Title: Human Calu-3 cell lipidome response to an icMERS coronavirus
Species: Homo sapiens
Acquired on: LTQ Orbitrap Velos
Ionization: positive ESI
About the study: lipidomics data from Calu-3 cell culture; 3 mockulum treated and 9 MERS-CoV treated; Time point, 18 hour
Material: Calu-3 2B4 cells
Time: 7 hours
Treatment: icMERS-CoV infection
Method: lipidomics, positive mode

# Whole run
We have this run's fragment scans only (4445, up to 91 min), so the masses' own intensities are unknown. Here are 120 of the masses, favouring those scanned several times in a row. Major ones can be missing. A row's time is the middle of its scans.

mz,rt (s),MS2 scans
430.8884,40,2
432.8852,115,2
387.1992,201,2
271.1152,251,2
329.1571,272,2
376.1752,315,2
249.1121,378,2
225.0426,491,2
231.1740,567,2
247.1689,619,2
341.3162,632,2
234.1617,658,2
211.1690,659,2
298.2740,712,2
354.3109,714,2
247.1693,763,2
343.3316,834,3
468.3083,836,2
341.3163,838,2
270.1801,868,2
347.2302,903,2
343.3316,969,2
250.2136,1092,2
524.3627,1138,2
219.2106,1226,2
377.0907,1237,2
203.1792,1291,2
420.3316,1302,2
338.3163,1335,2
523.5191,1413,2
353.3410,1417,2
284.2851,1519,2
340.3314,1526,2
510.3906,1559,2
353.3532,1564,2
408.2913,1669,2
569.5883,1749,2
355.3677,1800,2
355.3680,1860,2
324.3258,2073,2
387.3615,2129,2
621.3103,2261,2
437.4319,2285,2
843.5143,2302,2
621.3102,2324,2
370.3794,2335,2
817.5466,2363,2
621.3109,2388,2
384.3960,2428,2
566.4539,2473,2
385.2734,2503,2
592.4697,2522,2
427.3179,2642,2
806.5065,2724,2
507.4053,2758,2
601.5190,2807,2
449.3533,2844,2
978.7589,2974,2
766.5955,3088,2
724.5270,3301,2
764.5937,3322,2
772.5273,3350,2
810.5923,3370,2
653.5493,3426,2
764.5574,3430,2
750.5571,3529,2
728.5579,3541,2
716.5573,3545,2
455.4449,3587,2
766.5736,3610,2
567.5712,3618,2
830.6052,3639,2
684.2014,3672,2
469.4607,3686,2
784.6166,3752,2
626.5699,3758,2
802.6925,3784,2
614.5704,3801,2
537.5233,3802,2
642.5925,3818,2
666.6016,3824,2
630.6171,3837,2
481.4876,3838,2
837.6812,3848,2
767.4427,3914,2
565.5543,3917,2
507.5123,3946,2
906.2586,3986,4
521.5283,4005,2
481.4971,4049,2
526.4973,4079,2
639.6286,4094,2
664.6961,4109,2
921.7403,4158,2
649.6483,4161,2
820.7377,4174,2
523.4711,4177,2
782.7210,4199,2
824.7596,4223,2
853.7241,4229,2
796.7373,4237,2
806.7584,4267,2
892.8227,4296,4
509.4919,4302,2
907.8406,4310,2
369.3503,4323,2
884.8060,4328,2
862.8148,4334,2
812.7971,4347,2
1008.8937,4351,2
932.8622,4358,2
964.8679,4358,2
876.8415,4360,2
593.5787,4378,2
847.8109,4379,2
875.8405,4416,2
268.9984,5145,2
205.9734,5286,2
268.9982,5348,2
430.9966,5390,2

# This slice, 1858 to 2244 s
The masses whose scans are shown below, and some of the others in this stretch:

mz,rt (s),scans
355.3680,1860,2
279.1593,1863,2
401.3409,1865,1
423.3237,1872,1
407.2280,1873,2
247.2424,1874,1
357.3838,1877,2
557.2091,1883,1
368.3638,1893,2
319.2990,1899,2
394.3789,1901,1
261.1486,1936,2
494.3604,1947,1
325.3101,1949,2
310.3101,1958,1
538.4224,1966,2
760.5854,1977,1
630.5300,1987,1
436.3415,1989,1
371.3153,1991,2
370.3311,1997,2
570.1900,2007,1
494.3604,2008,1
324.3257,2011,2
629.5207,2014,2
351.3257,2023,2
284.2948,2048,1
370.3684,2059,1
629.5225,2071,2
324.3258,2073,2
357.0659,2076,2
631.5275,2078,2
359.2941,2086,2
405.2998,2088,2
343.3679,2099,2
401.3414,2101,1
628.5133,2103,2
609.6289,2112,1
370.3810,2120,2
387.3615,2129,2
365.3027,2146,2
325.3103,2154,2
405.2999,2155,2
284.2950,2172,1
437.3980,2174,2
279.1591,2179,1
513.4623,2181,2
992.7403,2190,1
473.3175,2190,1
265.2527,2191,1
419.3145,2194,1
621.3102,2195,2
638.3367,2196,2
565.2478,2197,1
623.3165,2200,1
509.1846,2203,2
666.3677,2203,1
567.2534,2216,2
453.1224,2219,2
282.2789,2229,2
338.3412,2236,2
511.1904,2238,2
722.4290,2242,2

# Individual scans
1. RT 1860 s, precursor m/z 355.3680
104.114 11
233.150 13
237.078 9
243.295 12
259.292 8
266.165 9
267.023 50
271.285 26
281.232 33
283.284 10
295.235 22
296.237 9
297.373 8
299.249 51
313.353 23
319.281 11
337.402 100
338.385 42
Likely siloxane background ion. A better scan would help confirm this.

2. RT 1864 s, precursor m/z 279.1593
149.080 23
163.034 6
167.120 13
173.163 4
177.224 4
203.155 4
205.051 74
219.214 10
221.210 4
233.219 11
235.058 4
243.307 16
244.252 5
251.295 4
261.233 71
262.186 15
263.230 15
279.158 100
Ion formula probably C16H23O4+. A better scan would help confirm this. Much of the strong signal is not assigned to this ion.

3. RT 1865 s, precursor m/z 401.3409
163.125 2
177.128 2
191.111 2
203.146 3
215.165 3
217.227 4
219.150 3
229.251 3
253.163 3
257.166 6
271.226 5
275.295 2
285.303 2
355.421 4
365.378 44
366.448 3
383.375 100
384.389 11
Ion formula probably C27H45O2+. A better scan would help confirm this. Much of the strong signal is not assigned to this ion.

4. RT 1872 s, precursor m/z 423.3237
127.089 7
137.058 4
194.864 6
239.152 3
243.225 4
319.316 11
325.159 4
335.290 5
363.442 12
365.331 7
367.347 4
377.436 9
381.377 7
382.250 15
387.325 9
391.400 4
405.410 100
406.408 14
Ion formula probably C27H44NaO2+. This ion alone may not settle the call.

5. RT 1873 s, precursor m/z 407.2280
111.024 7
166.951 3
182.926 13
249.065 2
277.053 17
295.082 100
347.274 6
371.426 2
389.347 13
Composition C20H39O4S2+; not identified further. A better scan would help confirm this. Much of the strong signal is not assigned to this ion.

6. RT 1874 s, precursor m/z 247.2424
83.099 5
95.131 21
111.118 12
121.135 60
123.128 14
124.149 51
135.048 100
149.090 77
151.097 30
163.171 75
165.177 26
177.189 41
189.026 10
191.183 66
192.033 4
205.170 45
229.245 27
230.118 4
Ion formula probably C18H31+. A better scan would help confirm this. Much of the strong signal is not assigned to this ion.

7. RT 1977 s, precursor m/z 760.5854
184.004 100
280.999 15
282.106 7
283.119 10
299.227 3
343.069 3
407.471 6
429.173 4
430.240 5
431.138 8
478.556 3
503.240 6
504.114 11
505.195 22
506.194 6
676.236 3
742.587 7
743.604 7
Ion formula probably C42H83NO8P+.

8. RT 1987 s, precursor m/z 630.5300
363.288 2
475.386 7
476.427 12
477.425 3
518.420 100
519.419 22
Likely inorganic or metal-containing ion. A better scan would help confirm this.

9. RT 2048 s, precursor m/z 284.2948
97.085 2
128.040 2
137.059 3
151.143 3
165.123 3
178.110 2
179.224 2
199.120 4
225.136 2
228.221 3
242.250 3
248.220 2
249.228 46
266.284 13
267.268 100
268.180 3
Peaks explained: 267.268 C18H35O+, 266.284 C18H36N+. Composition C18H38NO+; not identified further.

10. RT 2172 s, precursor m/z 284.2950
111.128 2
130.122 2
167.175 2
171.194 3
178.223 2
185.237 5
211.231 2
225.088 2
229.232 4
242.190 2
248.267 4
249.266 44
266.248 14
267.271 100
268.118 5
Ion formula probably C18H38NO+.

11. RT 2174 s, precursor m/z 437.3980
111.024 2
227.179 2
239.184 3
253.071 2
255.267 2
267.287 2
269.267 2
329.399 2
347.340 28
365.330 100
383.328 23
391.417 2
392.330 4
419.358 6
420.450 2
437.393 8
Ion formula probably C28H53O3+. A better scan would help confirm this. Much of the strong signal is not assigned to this ion.

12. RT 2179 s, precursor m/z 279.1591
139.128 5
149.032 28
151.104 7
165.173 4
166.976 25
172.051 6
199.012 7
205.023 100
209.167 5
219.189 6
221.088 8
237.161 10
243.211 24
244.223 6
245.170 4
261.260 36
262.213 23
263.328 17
Composition C16H23O4+; not identified further. A better scan would help confirm this. Much of the strong signal is not assigned to this ion.

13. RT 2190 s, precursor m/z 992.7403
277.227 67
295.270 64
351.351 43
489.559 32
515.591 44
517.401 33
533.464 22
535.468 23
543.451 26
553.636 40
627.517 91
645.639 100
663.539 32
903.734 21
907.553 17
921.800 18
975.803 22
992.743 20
Ion formula probably C57H102NO12+. A better scan would help confirm this.

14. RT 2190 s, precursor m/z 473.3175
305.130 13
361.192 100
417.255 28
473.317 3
Peaks explained: 417.255 C25H38O3P+, 361.192 C21H30O3P+, 305.130 C17H22O3P+. Ion C29H46O3P+, likely [M+H]+ of C29H45O3P; structure open. Likely class: Benzene and substituted derivatives.

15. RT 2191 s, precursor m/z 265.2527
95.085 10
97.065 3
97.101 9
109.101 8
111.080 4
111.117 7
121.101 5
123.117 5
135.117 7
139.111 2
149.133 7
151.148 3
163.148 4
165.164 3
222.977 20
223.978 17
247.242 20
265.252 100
Fragment formulas: 247.242 C18H31+, 109.101 C8H13+, 97.101 C7H13+, 95.085 C7H11+. Composition C18H33O+; not identified further. Likely class: Fatty Acyls.

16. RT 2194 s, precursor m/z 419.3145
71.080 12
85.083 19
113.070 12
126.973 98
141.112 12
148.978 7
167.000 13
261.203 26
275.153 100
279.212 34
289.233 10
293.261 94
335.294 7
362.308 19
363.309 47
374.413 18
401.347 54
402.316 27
Ion formula probably C26H43O4+. A better scan would help confirm this. Much of the strong signal is not assigned to this ion.

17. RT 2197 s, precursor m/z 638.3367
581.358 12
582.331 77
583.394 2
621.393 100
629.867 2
Ion formula probably C33H54NO7P2+. This ion alone may not settle the call. Much of the strong signal is not assigned to this ion.

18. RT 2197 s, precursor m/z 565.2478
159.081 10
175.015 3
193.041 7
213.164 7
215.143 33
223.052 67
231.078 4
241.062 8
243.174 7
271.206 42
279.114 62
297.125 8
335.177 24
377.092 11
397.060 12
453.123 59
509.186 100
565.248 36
Assigned product ions: 509.186 C25H35O7P2+, 453.123 C21H27O7P2+, 279.114 C15H20O3P+, 223.052 C11H12O3P+. Ion formula probably C29H43O7P2+.

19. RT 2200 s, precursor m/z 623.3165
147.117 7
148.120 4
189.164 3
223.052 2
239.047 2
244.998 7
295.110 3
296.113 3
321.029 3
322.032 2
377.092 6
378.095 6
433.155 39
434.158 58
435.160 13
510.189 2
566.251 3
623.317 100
Ion formula probably C33H51O7P2+. What was isolated is the M+2 isotope of that ion.

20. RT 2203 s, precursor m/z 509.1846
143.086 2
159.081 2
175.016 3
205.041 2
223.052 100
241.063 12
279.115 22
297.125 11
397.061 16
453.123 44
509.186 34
Likely metal adduct ion.

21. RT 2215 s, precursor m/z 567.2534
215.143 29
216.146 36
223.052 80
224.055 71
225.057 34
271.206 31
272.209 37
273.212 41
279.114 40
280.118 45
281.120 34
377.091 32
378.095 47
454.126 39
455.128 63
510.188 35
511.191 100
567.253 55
Precursor loses C4H8 to 511.191.

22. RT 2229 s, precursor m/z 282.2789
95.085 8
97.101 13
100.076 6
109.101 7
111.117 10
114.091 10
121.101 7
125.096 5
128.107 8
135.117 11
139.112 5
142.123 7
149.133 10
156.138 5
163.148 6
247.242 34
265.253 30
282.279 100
Fragments: 265.253 C18H33O+, 247.242 C18H31+, 135.117 C10H15+, 97.101 C7H13+. Tentatively the lipid FA 18:1 amide (C18H35NO, [M+H]+).

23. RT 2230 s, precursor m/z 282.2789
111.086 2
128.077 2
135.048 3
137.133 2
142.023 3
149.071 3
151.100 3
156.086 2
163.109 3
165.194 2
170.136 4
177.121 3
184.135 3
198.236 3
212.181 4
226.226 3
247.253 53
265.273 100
Composition C18H36NO+; not identified further. A better scan would help confirm this. Much of the strong signal is not assigned to this ion.

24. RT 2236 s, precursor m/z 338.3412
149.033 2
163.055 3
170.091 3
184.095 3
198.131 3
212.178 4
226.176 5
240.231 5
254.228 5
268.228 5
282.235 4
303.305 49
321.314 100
Peaks explained: 303.305 C22H39+, 240.231 C15H30NO+. Composition C22H44NO+; not identified further.

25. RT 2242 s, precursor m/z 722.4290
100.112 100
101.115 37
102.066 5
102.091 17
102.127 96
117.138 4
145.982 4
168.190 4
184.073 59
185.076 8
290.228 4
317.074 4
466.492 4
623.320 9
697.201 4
By mass alone: 102.127 C6H16N+, 100.112 C6H14N+.

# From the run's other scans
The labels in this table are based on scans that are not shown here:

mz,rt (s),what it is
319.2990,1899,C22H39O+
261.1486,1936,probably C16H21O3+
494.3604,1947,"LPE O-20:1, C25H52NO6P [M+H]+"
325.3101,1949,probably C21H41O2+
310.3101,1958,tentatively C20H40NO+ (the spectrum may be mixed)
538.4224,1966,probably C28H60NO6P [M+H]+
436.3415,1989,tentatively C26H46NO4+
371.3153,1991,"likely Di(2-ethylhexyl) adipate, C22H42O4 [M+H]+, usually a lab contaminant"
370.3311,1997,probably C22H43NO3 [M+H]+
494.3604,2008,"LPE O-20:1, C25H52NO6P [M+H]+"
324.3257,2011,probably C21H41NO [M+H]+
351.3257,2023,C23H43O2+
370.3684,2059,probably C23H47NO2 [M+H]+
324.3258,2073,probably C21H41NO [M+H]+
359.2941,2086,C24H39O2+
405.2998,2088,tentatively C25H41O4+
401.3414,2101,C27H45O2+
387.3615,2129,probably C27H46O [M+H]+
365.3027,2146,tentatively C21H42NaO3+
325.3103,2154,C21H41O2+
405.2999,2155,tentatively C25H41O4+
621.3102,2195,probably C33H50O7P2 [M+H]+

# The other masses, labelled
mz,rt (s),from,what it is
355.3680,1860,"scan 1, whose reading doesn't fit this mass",unlabelled
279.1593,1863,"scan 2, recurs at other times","tentatively C16H23O4+ (the spectrum may be mixed) (perhaps background, or a peak's tail)"
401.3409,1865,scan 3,tentatively C27H45O2+ (the spectrum may be mixed)
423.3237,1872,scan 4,tentatively C27H44NaO2+
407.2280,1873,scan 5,probably C20H39O4S2+ (the spectrum may be mixed)
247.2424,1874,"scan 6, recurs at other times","tentatively C18H31+ (the spectrum may be mixed) (perhaps background, or a peak's tail)"
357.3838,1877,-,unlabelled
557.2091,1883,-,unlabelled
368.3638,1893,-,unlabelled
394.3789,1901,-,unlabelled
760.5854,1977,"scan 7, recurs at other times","tentatively C42H83NO8P+ (perhaps background, or a peak's tail)"
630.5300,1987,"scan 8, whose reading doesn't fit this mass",unlabelled
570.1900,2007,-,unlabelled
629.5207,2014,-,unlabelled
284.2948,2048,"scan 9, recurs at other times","C18H38NO+ (perhaps background, or a peak's tail)"
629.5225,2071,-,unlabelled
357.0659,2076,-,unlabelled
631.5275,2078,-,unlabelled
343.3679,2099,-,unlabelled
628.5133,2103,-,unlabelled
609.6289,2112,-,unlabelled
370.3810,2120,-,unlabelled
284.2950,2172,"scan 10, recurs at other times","tentatively C18H38NO+ (perhaps background, or a peak's tail)"
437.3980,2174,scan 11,tentatively C28H53O3+ (the spectrum may be mixed)
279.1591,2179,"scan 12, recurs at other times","probably C16H23O4+ (the spectrum may be mixed) (perhaps background, or a peak's tail)"
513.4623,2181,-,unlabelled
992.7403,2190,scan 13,tentatively C57H102NO12+
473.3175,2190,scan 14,probably C29H45O3P [M+H]+
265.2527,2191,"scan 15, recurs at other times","C18H33O+ (perhaps background, or a peak's tail)"
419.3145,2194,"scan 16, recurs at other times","tentatively C26H43O4+ (the spectrum may be mixed) (perhaps background, or a peak's tail)"
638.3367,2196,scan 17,tentatively C33H54NO7P2+ (the spectrum may be mixed)
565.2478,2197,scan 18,tentatively C29H43O7P2+
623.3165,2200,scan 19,perhaps an isotope peak of C33H51O7P2+
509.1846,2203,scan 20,probably a metal adduct ion
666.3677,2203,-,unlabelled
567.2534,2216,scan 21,unlabelled
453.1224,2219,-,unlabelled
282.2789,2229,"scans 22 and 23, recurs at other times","tentatively FA 18:1 amide, C18H35NO [M+H]+, usually a lab contaminant (perhaps background, or a peak's tail)"
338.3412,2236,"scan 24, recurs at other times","probably C22H44NO+ (perhaps background, or a peak's tail)"
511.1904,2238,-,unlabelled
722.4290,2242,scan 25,unlabelled